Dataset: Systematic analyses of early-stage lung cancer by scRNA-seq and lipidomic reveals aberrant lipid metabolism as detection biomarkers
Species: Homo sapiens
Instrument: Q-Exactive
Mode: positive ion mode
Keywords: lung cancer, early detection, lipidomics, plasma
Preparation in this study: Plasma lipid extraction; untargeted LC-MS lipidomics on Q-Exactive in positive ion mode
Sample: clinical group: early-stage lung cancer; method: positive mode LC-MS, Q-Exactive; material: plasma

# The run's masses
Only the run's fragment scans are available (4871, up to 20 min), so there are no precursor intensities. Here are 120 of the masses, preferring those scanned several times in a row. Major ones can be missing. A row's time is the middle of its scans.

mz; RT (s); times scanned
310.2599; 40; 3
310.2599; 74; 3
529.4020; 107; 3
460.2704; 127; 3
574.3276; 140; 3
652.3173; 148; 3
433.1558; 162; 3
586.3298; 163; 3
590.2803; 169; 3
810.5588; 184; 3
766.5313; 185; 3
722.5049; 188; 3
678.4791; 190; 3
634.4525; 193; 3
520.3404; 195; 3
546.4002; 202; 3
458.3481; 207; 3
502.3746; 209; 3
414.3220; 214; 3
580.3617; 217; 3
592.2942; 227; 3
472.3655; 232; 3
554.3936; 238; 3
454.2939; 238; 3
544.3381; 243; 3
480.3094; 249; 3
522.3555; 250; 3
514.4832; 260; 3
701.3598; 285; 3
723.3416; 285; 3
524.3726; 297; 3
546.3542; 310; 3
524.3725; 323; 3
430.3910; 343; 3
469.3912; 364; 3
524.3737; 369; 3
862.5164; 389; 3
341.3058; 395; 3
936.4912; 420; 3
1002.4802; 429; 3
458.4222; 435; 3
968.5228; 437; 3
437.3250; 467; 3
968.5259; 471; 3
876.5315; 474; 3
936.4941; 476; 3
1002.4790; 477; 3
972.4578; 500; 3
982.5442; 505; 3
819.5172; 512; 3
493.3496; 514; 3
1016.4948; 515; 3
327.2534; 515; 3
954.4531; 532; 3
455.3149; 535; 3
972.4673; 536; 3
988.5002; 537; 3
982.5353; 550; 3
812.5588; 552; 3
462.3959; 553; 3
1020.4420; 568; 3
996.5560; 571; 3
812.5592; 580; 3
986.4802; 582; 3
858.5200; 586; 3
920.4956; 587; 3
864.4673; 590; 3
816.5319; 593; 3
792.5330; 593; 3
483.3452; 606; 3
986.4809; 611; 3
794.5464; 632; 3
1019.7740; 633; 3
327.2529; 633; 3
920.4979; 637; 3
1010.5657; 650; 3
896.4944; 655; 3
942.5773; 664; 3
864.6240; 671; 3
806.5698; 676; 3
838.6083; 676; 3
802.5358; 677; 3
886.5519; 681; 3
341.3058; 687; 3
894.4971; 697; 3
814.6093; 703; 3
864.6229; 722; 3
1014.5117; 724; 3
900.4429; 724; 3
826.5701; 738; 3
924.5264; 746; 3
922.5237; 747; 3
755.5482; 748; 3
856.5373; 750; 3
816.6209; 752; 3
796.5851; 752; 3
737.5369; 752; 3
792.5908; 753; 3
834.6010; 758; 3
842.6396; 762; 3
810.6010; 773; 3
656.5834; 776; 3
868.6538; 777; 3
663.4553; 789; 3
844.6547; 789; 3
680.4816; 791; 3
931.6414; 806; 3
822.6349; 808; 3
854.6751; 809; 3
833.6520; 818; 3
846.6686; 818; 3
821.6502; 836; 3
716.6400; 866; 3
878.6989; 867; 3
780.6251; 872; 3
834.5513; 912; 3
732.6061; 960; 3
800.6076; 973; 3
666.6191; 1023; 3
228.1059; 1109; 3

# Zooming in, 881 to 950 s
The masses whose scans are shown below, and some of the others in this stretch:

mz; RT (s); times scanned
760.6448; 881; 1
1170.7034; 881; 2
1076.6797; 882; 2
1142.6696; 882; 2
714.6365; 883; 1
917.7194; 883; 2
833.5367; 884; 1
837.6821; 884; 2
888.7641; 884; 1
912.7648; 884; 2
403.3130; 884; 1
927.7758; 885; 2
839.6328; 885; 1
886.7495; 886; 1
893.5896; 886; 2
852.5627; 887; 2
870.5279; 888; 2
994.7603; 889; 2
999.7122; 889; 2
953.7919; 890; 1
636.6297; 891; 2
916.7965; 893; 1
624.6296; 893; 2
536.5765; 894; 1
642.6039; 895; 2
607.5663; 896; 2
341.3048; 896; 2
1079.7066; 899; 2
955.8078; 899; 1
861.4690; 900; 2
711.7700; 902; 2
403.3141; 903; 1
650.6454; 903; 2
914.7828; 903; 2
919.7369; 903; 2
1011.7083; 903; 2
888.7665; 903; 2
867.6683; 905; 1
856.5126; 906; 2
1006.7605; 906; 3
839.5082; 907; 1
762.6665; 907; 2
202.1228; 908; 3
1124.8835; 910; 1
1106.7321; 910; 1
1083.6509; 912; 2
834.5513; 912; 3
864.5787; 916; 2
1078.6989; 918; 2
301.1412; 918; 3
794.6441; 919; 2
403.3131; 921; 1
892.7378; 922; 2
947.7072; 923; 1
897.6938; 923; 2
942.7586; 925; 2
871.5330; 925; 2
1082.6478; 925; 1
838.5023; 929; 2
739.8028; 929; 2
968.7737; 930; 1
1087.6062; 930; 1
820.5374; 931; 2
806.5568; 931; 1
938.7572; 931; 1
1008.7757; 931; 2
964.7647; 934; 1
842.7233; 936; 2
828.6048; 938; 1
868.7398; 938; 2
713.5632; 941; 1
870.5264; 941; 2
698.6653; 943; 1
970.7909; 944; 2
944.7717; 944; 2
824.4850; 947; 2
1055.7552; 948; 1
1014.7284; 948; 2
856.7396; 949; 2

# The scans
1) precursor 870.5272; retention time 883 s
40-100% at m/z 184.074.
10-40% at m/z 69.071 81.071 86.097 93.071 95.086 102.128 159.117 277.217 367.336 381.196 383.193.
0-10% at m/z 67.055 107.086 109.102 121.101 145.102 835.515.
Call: By mass alone: 159.117 C12H15+, 145.102 C11H13+, 121.101 C9H13+, 109.102 C8H13+, 107.086 C8H11+, 102.128 C6H16N+, 95.086 C7H11+, 93.071 C7H9+, 86.097 C5H12N+, 81.071 C6H9+, 69.071 C5H9+, 67.055 C5H7+.

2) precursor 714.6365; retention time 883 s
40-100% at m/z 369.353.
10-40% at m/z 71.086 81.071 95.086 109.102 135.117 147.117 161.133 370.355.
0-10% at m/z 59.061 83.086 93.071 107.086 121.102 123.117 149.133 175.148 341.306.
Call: Tentative composition C46H84NO4+.
Peak formulas, by exact mass: 71.086 = C5H11+ | 81.071 = C6H9+ | 83.086 = C6H11+ | 93.071 = C7H9+ | 95.086 = C7H11+ | 107.086 = C8H11+ | 109.102 = C8H13+ | 121.102 = C9H13+ | 123.117 = C9H15+ | 135.117 = C10H15+ | 147.117 = C11H15+ | 149.133 = C11H17+ | 161.133 = C12H17+ | 175.148 = C13H19+ | 341.306 = C21H41O3+ | 369.353 = C27H45+

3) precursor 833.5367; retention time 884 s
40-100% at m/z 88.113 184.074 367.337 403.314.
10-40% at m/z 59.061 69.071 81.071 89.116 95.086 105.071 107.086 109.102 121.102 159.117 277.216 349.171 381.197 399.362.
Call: By mass alone: 121.102 C9H13+, 109.102 C8H13+, 107.086 C8H11+, 105.071 C8H9+, 95.086 C7H11+, 88.113 C5H14N+, 81.071 C6H9+, 69.071 C5H9+, 59.061 C2H7N2+.

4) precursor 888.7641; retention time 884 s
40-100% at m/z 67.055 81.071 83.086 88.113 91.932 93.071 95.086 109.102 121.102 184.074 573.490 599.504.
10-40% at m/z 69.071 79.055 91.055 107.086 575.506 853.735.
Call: Precursor loses H2O + NH3 to 853.735. By mass alone: 121.102 C9H13+, 109.102 C8H13+, 107.086 C8H11+, 95.086 C7H11+, 93.071 C7H9+, 91.055 C7H7+, 88.113 C5H14N+, 83.086 C6H11+, 81.071 C6H9+, 79.055 C6H7+, 69.071 C5H9+, 67.055 C5H7+. Possible markers: 91.055 (benzyl or tropylium).

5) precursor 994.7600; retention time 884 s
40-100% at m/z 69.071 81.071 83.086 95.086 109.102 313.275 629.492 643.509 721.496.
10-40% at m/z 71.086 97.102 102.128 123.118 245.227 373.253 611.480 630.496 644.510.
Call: By mass alone: 123.118 C9H15+, 109.102 C8H13+, 102.128 C6H16N+, 97.102 C7H13+, 95.086 C7H11+, 83.086 C6H11+, 81.071 C6H9+, 71.086 C5H11+, 69.071 C5H9+.

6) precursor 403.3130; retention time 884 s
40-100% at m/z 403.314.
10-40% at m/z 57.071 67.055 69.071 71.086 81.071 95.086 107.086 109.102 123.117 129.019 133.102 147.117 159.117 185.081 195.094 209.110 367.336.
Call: Precursor loses HCl to 367.336. By mass alone: 159.117 C12H15+, 147.117 C11H15+, 133.102 C10H13+, 123.117 C9H15+, 109.102 C8H13+, 107.086 C8H11+, 95.086 C7H11+, 81.071 C6H9+, 71.086 C5H11+, 69.071 C5H9+, 67.055 C5H7+, 57.071 C4H9+.

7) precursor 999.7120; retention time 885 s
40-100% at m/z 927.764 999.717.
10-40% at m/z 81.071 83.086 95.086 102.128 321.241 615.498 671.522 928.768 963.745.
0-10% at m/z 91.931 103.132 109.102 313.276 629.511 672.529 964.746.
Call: Precursor loses HCl to 963.745. By mass alone: 109.102 C8H13+, 102.128 C6H16N+, 95.086 C7H11+, 83.086 C6H11+, 81.071 C6H9+.

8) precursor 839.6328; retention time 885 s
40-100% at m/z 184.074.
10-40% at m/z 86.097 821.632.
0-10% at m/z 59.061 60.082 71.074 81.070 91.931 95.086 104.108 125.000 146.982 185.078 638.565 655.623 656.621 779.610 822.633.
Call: By mass alone: 104.108 C5H14NO+, 86.097 C5H12N+, 59.061 C2H7N2+.

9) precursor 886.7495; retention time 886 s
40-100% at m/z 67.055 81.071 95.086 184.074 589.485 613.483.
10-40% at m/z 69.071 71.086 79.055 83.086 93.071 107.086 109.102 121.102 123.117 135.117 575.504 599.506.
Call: By mass alone: 135.117 C10H15+, 123.117 C9H15+, 121.102 C9H13+, 109.102 C8H13+, 107.086 C8H11+, 95.086 C7H11+, 93.071 C7H9+, 83.086 C6H11+, 81.071 C6H9+, 79.055 C6H7+, 71.086 C5H11+, 69.071 C5H9+, 67.055 C5H7+.

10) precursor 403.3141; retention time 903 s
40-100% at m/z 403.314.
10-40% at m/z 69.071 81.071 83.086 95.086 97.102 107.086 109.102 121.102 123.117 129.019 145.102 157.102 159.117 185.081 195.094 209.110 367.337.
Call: By mass alone: 159.117 C12H15+, 157.102 C12H13+, 145.102 C11H13+, 123.117 C9H15+, 121.102 C9H13+, 109.102 C8H13+, 107.086 C8H11+, 97.102 C7H13+, 95.086 C7H11+, 83.086 C6H11+, 81.071 C6H9+, 69.071 C5H9+.

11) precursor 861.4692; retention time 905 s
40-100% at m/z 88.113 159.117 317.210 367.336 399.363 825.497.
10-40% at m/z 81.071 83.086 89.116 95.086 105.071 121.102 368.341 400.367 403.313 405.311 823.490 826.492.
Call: Precursor loses HCl to 825.497. By mass alone: 159.117 C12H15+, 121.102 C9H13+, 105.071 C8H9+, 95.086 C7H11+, 88.113 C5H14N+, 83.086 C6H11+, 81.071 C6H9+.

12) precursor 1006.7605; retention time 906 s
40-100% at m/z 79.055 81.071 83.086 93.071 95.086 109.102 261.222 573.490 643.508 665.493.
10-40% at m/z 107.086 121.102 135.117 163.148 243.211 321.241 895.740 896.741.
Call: By mass alone: 135.117 C10H15+, 121.102 C9H13+, 109.102 C8H13+, 107.086 C8H11+, 95.086 C7H11+, 93.071 C7H9+, 83.086 C6H11+, 81.071 C6H9+, 79.055 C6H7+.

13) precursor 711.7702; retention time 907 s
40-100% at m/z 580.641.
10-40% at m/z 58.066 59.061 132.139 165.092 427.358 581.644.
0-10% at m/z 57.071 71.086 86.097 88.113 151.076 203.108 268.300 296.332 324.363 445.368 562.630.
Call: By mass alone: 132.139 C7H18NO+, 88.113 C5H14N+, 86.097 C5H12N+, 71.086 C5H11+, 59.061 C2H7N2+, 58.066 C3H8N+, 57.071 C4H9+.

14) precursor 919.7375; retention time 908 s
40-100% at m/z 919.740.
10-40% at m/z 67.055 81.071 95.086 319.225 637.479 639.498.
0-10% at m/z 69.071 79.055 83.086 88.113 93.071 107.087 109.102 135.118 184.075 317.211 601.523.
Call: Tentative composition C57H100NaO7+.
Peak formulas, by exact mass: 67.055 = C5H7+ | 69.071 = C5H9+ | 79.055 = C6H7+ | 81.071 = C6H9+ | 83.086 = C6H11+ | 93.071 = C7H9+ | 95.086 = C7H11+ | 107.087 = C8H11+ | 109.102 = C8H13+ | 135.118 = C10H15+ | 319.225 = C18H32NaO3+ | 639.498 = C39H68NaO5+ | 919.740 = C57H100NaO7+ precursor

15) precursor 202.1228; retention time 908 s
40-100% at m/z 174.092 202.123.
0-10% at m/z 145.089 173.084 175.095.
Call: Tentatively 6-ethoxy-2,4-dimethylquinoline, CCOc1ccc2nc(C)cc(C)c2c1 (C13H15NO, [M+H]+).
Peak formulas, by exact mass: 174.092 = C11H12NO+ (loss of C2H4) | 202.123 = C13H16NO+ precursor
Candidates for C13H15NO [M+H]+, with the chance of each: 6-ethoxy-2,4-dimethylquinoline, CCOc1ccc2nc(C)cc(C)c2c1 (0.66) | none of these (0.34)

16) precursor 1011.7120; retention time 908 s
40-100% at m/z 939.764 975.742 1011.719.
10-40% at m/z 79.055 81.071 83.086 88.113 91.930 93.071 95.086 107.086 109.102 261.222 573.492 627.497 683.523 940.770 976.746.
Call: Precursor loses HCl to 975.742. By mass alone: 109.102 C8H13+, 107.086 C8H11+, 95.086 C7H11+, 93.071 C7H9+, 88.113 C5H14N+, 83.086 C6H11+, 81.071 C6H9+, 79.055 C6H7+.

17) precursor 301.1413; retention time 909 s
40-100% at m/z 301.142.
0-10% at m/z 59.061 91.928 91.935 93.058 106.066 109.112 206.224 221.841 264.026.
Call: Tentative composition C16H22NaO4+. A better scan would help confirm this.

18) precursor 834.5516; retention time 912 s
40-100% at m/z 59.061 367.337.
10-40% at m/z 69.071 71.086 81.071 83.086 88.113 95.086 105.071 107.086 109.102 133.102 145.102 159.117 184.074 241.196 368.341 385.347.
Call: By mass alone: 159.117 C12H15+, 145.102 C11H13+, 133.102 C10H13+, 109.102 C8H13+, 107.086 C8H11+, 105.071 C8H9+, 95.086 C7H11+, 88.113 C5H14N+, 83.086 C6H11+, 81.071 C6H9+, 71.086 C5H11+, 69.071 C5H9+, 59.061 C2H7N2+.

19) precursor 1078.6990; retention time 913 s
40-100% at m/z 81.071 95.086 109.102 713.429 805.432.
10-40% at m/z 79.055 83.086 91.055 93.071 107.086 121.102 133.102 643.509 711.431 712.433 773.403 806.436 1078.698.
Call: By mass alone: 133.102 C10H13+, 121.102 C9H13+, 109.102 C8H13+, 107.086 C8H11+, 95.086 C7H11+, 93.071 C7H9+, 91.055 C7H7+, 83.086 C6H11+, 81.071 C6H9+, 79.055 C6H7+. Possible markers: 91.055 (benzyl or tropylium).

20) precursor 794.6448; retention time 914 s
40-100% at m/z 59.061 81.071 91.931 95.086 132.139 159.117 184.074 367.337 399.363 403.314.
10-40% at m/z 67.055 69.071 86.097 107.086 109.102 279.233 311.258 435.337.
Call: By mass alone: 159.117 C12H15+, 132.139 C7H18NO+, 109.102 C8H13+, 107.086 C8H11+, 95.086 C7H11+, 86.097 C5H12N+, 81.071 C6H9+, 69.071 C5H9+, 67.055 C5H7+, 59.061 C2H7N2+.

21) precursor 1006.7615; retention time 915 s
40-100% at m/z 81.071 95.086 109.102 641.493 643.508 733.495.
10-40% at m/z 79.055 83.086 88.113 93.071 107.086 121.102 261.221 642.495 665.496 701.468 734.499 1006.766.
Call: By mass alone: 121.102 C9H13+, 109.102 C8H13+, 107.086 C8H11+, 95.086 C7H11+, 93.071 C7H9+, 88.113 C5H14N+, 83.086 C6H11+, 81.071 C6H9+, 79.055 C6H7+.

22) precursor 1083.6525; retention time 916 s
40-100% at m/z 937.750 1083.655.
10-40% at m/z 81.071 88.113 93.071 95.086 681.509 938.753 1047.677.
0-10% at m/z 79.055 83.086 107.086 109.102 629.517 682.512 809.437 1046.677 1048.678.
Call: Precursor loses HCl to 1047.677. By mass alone: 109.102 C8H13+, 107.086 C8H11+, 95.086 C7H11+, 93.071 C7H9+, 88.113 C5H14N+, 83.086 C6H11+, 81.071 C6H9+, 79.055 C6H7+.

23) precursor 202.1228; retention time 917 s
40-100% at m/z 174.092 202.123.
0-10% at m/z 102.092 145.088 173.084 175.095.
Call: Tentatively 6-ethoxy-2,4-dimethylquinoline, CCOc1ccc2nc(C)cc(C)c2c1 (C13H15NO, [M+H]+). Class: Quinolines and derivatives.
Peak formulas, by exact mass: 174.092 = C11H12NO+ (loss of C2H4) | 202.123 = C13H16NO+ precursor
Candidates for C13H15NO [M+H]+, with the chance of each: 6-ethoxy-2,4-dimethylquinoline, CCOc1ccc2nc(C)cc(C)c2c1 (0.67) | none of these (0.33)

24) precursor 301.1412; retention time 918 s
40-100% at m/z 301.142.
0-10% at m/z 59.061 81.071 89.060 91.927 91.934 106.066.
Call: Tentative composition C16H22NaO4+. A better scan would help confirm this.

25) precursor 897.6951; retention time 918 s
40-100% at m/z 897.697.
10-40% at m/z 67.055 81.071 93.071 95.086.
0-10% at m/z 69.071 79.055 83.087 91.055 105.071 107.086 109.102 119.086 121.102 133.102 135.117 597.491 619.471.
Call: C57H94NaO6+; most likely C57H94O6 as [M+Na]+. No structure assigned.
Peak formulas, by exact mass: 67.055 = C5H7+ | 69.071 = C5H9+ | 79.055 = C6H7+ | 81.071 = C6H9+ | 83.087 = C6H11+ | 91.055 = C7H7+ | 93.071 = C7H9+ | 95.086 = C7H11+ | 105.071 = C8H9+ | 107.086 = C8H11+ | 109.102 = C8H13+ | 119.086 = C9H11+ | 121.102 = C9H13+ | 133.102 = C10H13+ | 135.117 = C10H15+ | 619.471 = C39H64NaO4+ | 897.697 = C57H94NaO6+ precursor

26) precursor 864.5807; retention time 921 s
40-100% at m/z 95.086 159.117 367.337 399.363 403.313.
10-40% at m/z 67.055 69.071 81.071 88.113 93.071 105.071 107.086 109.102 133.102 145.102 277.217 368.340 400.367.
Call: By mass alone: 159.117 C12H15+, 145.102 C11H13+, 133.102 C10H13+, 109.102 C8H13+, 107.086 C8H11+, 105.071 C8H9+, 95.086 C7H11+, 93.071 C7H9+, 88.113 C5H14N+, 81.071 C6H9+, 69.071 C5H9+, 67.055 C5H7+.

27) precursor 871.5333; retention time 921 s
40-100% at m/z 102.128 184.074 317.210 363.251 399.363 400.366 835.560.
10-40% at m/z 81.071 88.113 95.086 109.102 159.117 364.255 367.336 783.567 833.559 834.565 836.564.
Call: Precursor loses HCl to 835.560. By mass alone: 159.117 C12H15+, 109.102 C8H13+, 102.128 C6H16N+, 95.086 C7H11+, 88.113 C5H14N+, 81.071 C6H9+.

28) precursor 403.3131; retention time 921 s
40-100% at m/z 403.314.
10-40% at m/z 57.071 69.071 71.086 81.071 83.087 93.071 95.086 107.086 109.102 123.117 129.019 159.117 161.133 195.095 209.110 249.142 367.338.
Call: Precursor loses HCl to 367.338. By mass alone: 161.133 C12H17+, 159.117 C12H15+, 123.117 C9H15+, 109.102 C8H13+, 107.086 C8H11+, 95.086 C7H11+, 93.071 C7H9+, 83.087 C6H11+, 81.071 C6H9+, 71.086 C5H11+, 69.071 C5H9+, 57.071 C4H9+.

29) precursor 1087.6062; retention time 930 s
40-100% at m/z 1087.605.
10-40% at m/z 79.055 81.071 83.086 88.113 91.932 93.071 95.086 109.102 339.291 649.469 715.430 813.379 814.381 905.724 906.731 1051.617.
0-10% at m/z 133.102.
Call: By mass alone: 133.102 C10H13+, 109.102 C8H13+, 95.086 C7H11+, 93.071 C7H9+, 88.113 C5H14N+, 83.086 C6H11+, 81.071 C6H9+, 79.055 C6H7+.

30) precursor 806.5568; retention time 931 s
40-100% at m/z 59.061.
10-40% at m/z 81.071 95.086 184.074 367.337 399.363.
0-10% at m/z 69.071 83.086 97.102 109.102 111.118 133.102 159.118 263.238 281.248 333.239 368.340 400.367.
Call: Tentative composition C42H81NO11P+. A better scan would help confirm this. Much of the strong signal is not assigned to this ion.

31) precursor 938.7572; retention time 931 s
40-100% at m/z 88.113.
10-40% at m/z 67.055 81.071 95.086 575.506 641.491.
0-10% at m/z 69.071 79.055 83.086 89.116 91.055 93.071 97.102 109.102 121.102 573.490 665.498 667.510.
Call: By mass alone: 121.102 C9H13+, 109.102 C8H13+, 95.086 C7H11+, 93.071 C7H9+, 88.113 C5H14N+, 83.086 C6H11+, 81.071 C6H9+, 79.055 C6H7+, 69.071 C5H9+, 67.055 C5H7+.

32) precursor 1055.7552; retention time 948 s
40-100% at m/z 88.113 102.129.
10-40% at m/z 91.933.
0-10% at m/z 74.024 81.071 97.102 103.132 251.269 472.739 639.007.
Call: By mass alone: 102.129 C6H16N+, 88.113 C5H14N+.

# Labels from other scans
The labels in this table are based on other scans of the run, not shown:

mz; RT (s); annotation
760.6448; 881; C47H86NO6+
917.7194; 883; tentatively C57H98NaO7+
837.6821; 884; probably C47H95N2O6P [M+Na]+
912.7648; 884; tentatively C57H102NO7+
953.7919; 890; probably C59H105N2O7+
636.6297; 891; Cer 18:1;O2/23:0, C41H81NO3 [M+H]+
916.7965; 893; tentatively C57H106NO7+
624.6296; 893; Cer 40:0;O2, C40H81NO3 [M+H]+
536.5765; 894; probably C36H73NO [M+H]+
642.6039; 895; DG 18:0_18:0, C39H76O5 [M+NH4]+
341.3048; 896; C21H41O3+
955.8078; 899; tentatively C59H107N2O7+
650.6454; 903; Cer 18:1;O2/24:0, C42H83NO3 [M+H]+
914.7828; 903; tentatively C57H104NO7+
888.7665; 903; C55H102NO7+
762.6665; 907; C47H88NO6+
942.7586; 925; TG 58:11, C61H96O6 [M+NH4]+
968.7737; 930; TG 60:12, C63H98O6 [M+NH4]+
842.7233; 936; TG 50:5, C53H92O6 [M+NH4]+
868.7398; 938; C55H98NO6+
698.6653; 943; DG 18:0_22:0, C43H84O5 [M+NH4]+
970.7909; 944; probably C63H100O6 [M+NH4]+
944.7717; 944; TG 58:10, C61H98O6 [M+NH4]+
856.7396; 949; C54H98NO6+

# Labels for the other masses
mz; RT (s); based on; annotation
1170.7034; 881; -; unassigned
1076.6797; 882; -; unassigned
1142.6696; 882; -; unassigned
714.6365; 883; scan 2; tentatively C46H84NO4+
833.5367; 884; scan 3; unassigned
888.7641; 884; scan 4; unassigned
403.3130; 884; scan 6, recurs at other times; unassigned (perhaps background, or a peak's tail)
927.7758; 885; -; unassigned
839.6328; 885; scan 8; unassigned
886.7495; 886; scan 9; unassigned
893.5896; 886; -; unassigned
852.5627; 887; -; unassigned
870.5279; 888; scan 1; unassigned
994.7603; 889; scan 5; unassigned
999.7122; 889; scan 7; unassigned
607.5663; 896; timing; probably [M+H-H2O]+ of the molecule that gives 642.6039 (DG 18:0_18:0)
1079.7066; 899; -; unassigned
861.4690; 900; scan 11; unassigned
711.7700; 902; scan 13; unassigned
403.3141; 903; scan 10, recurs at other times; unassigned (perhaps background, or a peak's tail)
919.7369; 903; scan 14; tentatively C57H100NaO7+
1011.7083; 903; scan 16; unassigned
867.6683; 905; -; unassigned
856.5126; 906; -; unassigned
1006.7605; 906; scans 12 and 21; unassigned
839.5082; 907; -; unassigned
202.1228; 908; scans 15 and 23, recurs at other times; tentatively 6-ethoxy-2,4-dimethylquinoline, C13H15NO [M+H]+ (perhaps background, or a peak's tail)
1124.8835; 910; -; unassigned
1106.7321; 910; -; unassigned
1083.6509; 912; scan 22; unassigned
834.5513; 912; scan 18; unassigned
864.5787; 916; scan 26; unassigned
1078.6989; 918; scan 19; unassigned
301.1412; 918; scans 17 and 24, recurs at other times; tentatively C16H22NaO4+ (perhaps background, or a peak's tail)
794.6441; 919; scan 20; unassigned
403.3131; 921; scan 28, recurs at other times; unassigned (perhaps background, or a peak's tail)
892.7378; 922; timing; probably [M+NH4]+ of the molecule that gives 897.6938 (C57H94O6)
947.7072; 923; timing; probably [M+Na]+ of the molecule that gives 942.7586 (TG 58:11)
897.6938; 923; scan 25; probably C57H94O6 [M+Na]+
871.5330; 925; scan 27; unassigned
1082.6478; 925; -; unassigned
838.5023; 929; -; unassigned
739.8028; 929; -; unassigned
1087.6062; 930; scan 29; unassigned
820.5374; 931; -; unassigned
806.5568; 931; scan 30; tentatively C42H81NO11P+ (the spectrum may be mixed)
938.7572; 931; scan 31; unassigned
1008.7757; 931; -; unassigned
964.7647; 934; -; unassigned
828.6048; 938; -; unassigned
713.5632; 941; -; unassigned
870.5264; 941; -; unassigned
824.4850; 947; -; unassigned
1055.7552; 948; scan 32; unassigned
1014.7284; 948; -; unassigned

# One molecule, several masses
- At 895 s, 2 masses probably come from one molecule, DG 18:0_18:0 (C39H76O5): 642.6039 [M+NH4]+ and 607.5663 [M+H-H2O]+.
- At 923 s, 2 masses probably come from one molecule, C57H94O6: 897.6938 [M+Na]+ and 892.7378 [M+NH4]+.
- At 925 s, 2 masses probably come from one molecule, TG 58:11 (C61H96O6): 942.7586 [M+NH4]+ and 947.7072 [M+Na]+.